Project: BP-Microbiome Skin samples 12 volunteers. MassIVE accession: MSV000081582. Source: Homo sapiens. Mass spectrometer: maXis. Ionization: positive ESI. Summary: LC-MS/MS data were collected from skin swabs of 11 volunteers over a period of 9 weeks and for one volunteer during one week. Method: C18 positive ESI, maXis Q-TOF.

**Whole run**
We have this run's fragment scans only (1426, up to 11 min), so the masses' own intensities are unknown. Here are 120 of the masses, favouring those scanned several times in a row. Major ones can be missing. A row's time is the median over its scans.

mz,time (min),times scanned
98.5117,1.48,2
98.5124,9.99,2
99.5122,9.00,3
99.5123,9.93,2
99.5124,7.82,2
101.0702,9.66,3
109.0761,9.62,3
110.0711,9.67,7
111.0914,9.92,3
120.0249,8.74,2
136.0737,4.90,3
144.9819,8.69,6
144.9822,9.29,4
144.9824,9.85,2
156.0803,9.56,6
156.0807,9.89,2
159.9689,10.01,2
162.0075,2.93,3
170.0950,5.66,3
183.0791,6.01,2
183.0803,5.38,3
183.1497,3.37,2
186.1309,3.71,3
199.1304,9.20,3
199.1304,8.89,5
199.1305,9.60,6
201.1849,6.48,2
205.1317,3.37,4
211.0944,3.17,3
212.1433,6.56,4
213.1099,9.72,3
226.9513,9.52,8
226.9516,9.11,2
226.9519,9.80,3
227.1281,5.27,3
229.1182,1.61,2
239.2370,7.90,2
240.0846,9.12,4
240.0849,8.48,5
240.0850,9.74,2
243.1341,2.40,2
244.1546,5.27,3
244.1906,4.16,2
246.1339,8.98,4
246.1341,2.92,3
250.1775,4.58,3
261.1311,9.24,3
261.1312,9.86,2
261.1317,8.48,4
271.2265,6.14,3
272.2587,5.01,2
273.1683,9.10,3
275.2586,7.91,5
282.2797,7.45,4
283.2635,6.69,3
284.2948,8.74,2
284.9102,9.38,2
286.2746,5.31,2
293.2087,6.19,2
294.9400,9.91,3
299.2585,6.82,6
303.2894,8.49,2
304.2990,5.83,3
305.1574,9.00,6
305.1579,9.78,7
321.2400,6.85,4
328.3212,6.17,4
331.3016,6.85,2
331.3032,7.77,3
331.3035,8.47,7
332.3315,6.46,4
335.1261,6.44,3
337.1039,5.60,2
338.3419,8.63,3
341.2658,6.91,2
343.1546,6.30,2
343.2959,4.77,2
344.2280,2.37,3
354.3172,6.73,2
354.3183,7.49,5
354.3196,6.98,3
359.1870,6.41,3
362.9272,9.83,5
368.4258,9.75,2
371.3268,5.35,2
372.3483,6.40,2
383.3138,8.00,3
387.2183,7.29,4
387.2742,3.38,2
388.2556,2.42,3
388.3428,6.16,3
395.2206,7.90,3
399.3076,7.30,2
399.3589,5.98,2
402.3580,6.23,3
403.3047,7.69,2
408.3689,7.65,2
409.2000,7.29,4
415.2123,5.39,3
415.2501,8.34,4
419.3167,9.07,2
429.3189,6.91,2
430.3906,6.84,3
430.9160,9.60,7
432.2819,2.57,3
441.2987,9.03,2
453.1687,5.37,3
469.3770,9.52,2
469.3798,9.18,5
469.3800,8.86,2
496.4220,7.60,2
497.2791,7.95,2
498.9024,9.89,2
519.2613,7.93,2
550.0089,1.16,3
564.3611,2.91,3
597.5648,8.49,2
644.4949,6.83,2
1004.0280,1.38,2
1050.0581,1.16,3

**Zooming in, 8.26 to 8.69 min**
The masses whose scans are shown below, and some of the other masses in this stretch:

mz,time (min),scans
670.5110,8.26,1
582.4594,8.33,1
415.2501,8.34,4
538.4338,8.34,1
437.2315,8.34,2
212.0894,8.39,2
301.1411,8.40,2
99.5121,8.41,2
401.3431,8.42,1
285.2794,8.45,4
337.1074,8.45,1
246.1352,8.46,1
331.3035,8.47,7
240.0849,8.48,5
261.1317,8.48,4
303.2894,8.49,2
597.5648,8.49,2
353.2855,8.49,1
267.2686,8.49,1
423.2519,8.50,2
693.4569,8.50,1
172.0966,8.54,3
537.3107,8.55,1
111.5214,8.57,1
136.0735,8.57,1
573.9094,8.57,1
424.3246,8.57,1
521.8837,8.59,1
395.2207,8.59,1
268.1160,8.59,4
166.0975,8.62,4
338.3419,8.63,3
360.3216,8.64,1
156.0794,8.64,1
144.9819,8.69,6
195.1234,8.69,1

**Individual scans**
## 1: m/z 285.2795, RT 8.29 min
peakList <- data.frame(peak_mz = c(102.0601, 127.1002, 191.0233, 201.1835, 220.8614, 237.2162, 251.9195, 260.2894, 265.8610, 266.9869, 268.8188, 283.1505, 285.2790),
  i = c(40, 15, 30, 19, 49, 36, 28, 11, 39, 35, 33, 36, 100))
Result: Best ion formula, uncertain: C18H37O2+. This scan alone may not settle the call. Much of the strong signal is not assigned to this ion.

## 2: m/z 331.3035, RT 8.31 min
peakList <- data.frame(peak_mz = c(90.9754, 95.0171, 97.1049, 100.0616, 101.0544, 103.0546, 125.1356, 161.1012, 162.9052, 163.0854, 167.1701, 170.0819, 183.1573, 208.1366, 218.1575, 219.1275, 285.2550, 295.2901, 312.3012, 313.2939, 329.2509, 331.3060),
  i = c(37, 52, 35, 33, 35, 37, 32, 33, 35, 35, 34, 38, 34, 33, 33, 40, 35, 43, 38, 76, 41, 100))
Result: Neutral losses: H2O to 313.2939. Fragments with one fitting formula: 103.0546 C8H7+.

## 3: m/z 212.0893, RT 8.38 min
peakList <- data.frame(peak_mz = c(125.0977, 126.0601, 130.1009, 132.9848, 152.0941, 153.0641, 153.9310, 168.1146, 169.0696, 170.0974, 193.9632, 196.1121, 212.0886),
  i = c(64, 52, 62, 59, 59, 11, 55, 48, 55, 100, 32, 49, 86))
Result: Best ion formula, uncertain: C8H15NNaO4+. This ion alone may not settle the call. Much of the strong signal is not assigned to this ion.

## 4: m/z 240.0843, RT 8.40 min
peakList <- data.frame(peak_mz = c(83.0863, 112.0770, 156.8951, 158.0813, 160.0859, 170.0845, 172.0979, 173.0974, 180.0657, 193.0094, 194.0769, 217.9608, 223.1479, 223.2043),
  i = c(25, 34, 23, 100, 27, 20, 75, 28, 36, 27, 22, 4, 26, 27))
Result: Fragments with one fitting formula: 112.0770 C6H10NO+, 83.0863 C6H11+. Ranked ion formulas (unconfirmed): C9H15NNaO5+, score 0.10.

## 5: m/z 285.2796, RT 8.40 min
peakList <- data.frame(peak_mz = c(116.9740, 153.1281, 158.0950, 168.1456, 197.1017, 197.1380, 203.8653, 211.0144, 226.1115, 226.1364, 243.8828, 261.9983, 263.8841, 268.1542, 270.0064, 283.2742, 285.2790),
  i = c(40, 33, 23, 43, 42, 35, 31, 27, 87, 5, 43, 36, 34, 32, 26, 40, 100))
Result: Best ion formula, uncertain: C18H37O2+. This scan alone may not settle the call. Much of the strong signal is not assigned to this ion.

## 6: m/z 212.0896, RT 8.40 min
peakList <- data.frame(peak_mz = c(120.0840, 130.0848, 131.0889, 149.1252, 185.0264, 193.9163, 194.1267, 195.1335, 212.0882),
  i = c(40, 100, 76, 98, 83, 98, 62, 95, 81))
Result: Best ion formula, uncertain: C8H15NNaO4+. This ion alone may not settle the call.

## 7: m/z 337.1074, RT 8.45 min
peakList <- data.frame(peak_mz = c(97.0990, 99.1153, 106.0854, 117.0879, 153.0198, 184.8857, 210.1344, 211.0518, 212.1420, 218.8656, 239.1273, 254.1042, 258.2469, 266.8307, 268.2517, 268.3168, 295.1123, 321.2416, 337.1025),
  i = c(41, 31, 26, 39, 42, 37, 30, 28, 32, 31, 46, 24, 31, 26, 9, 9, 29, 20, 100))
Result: Fragments with one fitting formula: 106.0854 C4H12NO2+, 99.1153 C7H15+.

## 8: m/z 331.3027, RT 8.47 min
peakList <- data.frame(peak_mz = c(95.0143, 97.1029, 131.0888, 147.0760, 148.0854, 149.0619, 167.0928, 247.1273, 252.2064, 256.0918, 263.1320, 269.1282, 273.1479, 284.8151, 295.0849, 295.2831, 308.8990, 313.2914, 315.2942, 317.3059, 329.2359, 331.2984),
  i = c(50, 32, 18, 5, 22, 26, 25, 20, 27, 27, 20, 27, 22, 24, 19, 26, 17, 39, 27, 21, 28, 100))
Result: Neutral losses: H2O to 313.2914, 2 H2O to 295.2831.

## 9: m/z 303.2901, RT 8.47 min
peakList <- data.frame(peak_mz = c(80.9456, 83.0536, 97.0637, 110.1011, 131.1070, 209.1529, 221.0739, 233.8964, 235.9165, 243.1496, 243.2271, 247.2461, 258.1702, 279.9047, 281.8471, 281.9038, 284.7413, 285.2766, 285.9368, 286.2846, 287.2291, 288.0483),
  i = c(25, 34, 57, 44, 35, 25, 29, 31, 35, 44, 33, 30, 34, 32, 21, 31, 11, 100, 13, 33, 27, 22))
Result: Best ion formula, uncertain: C18H39O3+. This ion alone may not settle the call. Much of the strong signal is not assigned to this ion.

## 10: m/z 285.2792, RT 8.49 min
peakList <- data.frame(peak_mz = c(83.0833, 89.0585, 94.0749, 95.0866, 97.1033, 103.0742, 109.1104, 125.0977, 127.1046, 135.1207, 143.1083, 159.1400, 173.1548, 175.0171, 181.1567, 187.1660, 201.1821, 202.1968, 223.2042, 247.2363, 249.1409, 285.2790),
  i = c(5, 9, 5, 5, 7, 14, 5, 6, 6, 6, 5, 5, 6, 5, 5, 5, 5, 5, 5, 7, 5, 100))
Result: The ion is C18H37O2+.

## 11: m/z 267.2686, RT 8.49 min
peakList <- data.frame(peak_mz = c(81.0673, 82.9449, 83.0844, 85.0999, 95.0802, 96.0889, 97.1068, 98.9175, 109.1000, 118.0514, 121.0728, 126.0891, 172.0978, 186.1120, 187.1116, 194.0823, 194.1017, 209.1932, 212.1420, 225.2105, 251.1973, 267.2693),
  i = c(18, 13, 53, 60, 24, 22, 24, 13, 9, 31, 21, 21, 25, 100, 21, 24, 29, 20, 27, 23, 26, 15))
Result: Best ion formula, uncertain: C18H35O+. This scan alone may not settle the call. Much of the strong signal is not assigned to this ion.

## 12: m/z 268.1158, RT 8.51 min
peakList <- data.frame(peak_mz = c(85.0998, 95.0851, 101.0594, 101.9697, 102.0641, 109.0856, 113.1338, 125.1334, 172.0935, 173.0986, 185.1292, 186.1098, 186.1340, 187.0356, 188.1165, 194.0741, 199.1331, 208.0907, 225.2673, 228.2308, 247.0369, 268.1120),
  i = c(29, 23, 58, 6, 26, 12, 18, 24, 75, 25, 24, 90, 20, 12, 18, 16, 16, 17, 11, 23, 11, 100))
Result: Fragments with one fitting formula: 113.1338 C8H17+, 85.0998 C6H13+.

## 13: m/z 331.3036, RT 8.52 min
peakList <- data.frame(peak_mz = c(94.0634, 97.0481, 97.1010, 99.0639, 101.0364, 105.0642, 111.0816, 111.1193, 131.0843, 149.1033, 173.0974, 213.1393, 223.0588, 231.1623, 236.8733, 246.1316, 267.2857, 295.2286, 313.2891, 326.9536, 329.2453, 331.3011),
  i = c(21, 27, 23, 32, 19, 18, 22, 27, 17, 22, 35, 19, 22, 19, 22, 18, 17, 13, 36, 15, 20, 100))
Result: Neutral losses: CH2O2 + H2O to 267.2857. Fragments with one fitting formula: 111.0816 C7H11O+, 97.1010 C7H13+.

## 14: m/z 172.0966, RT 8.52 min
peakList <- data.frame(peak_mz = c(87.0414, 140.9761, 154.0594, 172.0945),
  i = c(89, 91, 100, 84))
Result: The ion is C8H14NO3+. This scan alone may not settle the call.

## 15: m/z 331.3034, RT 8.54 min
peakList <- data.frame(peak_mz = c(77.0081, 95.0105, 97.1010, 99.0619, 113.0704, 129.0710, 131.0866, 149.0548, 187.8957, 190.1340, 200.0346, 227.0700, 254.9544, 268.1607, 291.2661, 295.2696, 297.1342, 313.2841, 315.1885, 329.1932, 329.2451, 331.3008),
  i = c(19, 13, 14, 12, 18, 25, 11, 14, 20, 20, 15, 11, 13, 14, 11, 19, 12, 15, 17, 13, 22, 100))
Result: Fragments with one fitting formula: 97.1010 C7H13+.

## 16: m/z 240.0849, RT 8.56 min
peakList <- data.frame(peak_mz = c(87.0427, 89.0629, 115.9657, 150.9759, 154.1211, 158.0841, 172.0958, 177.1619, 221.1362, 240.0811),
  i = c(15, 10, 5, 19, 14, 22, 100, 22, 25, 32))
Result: Fragments with one fitting formula: 87.0427 C4H7O2+. Ranked ion formulas (unconfirmed): C11H14NO5+, score 0.15.

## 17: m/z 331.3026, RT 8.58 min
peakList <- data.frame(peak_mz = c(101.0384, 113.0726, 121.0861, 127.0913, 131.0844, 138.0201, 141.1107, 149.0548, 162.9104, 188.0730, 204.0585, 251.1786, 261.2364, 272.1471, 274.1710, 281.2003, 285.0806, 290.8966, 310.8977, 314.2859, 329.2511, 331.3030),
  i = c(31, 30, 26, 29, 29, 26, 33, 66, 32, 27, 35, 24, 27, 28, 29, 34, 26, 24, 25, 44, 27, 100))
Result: Fragments with one fitting formula: 121.0861 C5H13O3+, 101.0384 C8H5+.

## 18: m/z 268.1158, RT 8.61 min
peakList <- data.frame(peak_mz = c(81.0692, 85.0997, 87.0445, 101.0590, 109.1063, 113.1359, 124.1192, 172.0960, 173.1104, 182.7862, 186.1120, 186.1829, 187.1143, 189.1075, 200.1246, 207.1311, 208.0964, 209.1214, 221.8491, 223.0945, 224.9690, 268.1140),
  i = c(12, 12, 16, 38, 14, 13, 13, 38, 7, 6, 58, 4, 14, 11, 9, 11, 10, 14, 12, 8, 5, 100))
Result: C11H19NNaO5+; most likely C11H19NO5 as [M+Na]+. No structure assigned. Class: Carboxylic acids and derivatives. This scan alone may not settle the call.
Peaks: 268.1140 C11H19NNaO5+ precursor | 223.0945 C10H16NaO4+ (loss of CH3NO) | 208.0964 C11H14NO3+ | 186.1120 C9H16NO3+ (loss of C2H3NaO2) | 172.0960 C8H14NO3+ (loss of C3H5NaO2) | 101.0590 C5H9O2+ (loss of C6H10NNaO3) | 87.0445 C4H7O2+ (loss of C7H12NNaO3) | 85.0997 C6H13+ (loss of C5H6NNaO5) | 81.0692 C6H9+ (loss of C5H10NNaO5)
Structure candidates for C11H19NO5 [M+Na]+, most likely first: CCC(=O)OCCN(CCOC(C)=O)C(C)=O (in silico) (10%) | 2-[formyl(2-propanoyloxyethyl)amino]ethyl propanoate, CCC(=O)OCCN(C=O)CCOC(=O)CC (8%) | something else (82%)

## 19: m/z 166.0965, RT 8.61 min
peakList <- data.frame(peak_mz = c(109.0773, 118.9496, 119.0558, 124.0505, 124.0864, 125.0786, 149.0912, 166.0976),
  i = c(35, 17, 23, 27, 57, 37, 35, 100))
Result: C8H12N3O+; most likely C8H11N3O as [M+H]+. No structure assigned. This scan alone may not settle the call.
Peaks: 166.0976 C8H12N3O+ precursor | 124.0864 C6H10N3+ (loss of C2H2O) | 124.0505 C5H6N3O+ (loss of C3H6) | 109.0773 C6H9N2+ (loss of C2H3NO)

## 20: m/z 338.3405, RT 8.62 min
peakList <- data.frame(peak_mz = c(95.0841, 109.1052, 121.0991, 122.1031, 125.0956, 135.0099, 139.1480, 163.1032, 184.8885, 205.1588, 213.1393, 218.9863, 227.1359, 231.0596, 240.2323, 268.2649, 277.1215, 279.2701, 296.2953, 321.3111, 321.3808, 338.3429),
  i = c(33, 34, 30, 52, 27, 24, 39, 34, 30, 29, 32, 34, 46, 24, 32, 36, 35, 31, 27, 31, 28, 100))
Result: Best ion formula, uncertain: C22H44NO+. This scan alone may not settle the call.

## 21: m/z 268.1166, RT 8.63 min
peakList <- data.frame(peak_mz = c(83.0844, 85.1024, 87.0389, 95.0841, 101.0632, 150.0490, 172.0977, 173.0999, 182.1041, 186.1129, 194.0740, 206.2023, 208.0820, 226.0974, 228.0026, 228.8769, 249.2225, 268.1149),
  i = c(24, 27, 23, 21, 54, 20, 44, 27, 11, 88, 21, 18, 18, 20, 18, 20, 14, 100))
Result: The ion is C11H19NNaO5+. This scan alone may not settle the call.

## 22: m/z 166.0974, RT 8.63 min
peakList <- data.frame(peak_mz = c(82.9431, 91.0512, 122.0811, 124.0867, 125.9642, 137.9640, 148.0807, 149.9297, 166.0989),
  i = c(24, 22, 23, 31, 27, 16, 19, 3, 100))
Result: The ion is C8H12N3O+. This scan alone may not settle the call.

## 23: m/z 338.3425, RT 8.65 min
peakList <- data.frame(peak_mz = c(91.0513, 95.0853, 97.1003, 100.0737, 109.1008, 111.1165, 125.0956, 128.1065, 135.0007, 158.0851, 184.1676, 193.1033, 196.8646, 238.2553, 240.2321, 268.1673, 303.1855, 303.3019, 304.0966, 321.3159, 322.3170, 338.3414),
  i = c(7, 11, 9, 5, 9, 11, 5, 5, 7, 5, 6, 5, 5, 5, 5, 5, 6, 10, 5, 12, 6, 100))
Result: Likely the lipid FA 22:1 amide (C22H43NO, [M+H]+).

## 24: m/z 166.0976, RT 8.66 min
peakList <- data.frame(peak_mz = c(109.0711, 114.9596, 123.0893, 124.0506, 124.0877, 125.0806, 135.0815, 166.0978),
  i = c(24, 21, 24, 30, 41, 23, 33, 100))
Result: The ion is C8H12N3O+. This scan alone may not settle the call.

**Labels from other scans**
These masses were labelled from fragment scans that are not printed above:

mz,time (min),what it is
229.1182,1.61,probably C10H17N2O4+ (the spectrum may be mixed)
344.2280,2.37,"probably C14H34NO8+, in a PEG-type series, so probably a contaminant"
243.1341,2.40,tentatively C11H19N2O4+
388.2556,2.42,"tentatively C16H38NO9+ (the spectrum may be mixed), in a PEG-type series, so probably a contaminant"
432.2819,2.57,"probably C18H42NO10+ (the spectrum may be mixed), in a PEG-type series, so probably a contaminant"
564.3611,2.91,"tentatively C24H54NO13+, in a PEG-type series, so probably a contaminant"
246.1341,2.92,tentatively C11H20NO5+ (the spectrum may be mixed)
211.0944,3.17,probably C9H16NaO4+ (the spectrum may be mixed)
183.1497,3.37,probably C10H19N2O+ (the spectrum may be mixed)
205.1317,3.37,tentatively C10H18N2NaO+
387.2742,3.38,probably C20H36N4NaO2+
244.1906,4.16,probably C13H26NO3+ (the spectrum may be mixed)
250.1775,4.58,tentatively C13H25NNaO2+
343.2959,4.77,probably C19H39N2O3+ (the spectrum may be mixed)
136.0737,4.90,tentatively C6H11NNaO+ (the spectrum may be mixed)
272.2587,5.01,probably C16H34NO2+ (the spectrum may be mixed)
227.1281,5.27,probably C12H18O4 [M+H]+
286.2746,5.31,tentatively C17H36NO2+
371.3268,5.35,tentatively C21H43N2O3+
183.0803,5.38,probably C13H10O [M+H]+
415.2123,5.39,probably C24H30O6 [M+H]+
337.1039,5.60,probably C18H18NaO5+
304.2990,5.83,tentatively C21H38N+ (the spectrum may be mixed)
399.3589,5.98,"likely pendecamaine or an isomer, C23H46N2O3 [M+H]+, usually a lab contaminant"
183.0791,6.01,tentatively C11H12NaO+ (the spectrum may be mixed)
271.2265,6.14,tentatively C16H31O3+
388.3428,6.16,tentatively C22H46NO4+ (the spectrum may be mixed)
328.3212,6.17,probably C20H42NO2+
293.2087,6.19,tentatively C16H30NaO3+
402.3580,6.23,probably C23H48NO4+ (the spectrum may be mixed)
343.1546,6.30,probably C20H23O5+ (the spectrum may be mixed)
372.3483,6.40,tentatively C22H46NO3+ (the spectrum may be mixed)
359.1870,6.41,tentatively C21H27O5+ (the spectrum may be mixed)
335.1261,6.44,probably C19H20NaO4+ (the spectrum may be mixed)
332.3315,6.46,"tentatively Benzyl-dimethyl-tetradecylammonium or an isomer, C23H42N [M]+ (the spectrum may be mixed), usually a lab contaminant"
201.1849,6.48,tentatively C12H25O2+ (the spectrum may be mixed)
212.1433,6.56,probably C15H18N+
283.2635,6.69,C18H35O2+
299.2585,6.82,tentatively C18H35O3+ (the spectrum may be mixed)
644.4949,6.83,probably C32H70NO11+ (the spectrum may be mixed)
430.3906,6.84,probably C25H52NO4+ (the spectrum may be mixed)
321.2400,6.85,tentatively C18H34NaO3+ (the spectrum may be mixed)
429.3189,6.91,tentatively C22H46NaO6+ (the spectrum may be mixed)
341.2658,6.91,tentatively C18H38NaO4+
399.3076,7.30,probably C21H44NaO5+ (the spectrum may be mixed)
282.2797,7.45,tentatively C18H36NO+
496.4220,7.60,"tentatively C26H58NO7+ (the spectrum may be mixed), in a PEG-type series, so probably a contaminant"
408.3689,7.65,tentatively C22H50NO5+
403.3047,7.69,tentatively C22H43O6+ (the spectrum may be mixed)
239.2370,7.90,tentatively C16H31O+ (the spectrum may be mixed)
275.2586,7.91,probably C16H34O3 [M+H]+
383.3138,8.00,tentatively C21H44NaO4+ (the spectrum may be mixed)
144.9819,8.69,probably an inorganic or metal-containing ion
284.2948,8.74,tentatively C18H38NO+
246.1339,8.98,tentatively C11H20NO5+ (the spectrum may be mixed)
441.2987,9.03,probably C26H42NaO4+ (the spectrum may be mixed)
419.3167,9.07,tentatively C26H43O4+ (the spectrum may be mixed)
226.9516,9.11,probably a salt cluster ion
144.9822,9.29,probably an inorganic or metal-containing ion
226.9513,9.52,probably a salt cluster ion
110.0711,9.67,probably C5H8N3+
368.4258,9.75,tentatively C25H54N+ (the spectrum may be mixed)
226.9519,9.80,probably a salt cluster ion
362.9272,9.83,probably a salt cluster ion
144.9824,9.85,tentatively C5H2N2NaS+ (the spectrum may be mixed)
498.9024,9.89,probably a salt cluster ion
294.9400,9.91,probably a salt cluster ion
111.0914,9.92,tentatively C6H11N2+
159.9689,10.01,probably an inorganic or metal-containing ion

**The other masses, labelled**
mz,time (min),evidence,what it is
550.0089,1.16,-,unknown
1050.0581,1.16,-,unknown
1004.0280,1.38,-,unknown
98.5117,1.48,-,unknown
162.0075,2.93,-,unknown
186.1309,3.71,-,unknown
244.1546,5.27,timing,probably [M+NH4]+ of the molecule that gives 227.1281 (C12H18O4)
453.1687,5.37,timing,probably [M+K]+ of the molecule that gives 415.2123 (C24H30O6)
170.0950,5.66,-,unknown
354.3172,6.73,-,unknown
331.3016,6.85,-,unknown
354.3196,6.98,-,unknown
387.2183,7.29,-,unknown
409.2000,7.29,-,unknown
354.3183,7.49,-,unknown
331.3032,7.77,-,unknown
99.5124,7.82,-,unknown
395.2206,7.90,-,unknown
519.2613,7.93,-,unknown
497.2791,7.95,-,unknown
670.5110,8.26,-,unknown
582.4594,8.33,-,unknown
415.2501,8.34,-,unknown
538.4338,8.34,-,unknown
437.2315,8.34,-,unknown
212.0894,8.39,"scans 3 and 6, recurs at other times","tentatively C8H15NNaO4+ (the spectrum may be mixed) (perhaps background, or a peak's tail)"
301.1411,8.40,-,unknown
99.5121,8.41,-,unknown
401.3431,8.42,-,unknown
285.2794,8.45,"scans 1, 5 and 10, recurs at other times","tentatively C18H37O2+ (the spectrum may be mixed) (perhaps background, or a peak's tail)"
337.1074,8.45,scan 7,unknown
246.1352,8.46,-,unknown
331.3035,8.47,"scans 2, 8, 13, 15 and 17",unknown
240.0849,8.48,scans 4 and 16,unknown
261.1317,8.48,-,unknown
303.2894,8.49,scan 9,tentatively C18H39O3+ (the spectrum may be mixed)
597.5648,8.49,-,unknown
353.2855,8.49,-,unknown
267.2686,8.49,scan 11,tentatively C18H35O+ (the spectrum may be mixed)
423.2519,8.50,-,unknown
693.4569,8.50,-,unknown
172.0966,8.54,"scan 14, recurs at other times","probably C8H14NO3+ (perhaps background, or a peak's tail)"
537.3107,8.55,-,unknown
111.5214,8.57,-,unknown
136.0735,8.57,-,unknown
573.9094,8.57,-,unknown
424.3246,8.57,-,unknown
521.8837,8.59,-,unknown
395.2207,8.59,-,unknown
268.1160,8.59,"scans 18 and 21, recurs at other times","probably C11H19NO5 [M+Na]+ (perhaps background, or a peak's tail)"
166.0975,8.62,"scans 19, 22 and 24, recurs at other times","probably C8H11N3O [M+H]+ (perhaps background, or a peak's tail)"
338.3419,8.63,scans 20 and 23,"likely FA 22:1 amide, C22H43NO [M+H]+, usually a lab contaminant"
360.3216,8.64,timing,"probably [M+Na]+ of the molecule that gives 338.3419 (likely FA 22:1 amide), usually a lab contaminant"
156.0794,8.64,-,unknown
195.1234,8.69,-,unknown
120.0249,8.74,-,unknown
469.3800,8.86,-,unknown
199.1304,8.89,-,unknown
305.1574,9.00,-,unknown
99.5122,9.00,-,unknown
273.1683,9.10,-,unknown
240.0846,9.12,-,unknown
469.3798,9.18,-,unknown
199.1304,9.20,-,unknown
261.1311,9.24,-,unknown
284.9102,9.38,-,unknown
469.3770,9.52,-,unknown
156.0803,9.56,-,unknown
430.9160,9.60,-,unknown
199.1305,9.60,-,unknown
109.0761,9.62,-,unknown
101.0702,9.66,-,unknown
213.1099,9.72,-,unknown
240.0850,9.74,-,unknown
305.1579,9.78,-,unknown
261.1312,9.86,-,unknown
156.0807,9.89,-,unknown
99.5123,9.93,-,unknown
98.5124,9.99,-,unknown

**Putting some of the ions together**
- At 5.27 min, 2 masses probably come from one molecule, C12H18O4: 227.1281 [M+H]+ and 244.1546 [M+NH4]+.
- At 5.39 min, 2 masses probably come from one molecule, C24H30O6: 415.2123 [M+H]+ and 453.1687 [M+K]+.
- At 8.63 min, 2 masses probably come from one molecule, likely FA 22:1 amide (C22H43NO), usually a lab contaminant: 338.3419 [M+H]+ and 360.3216 [M+Na]+.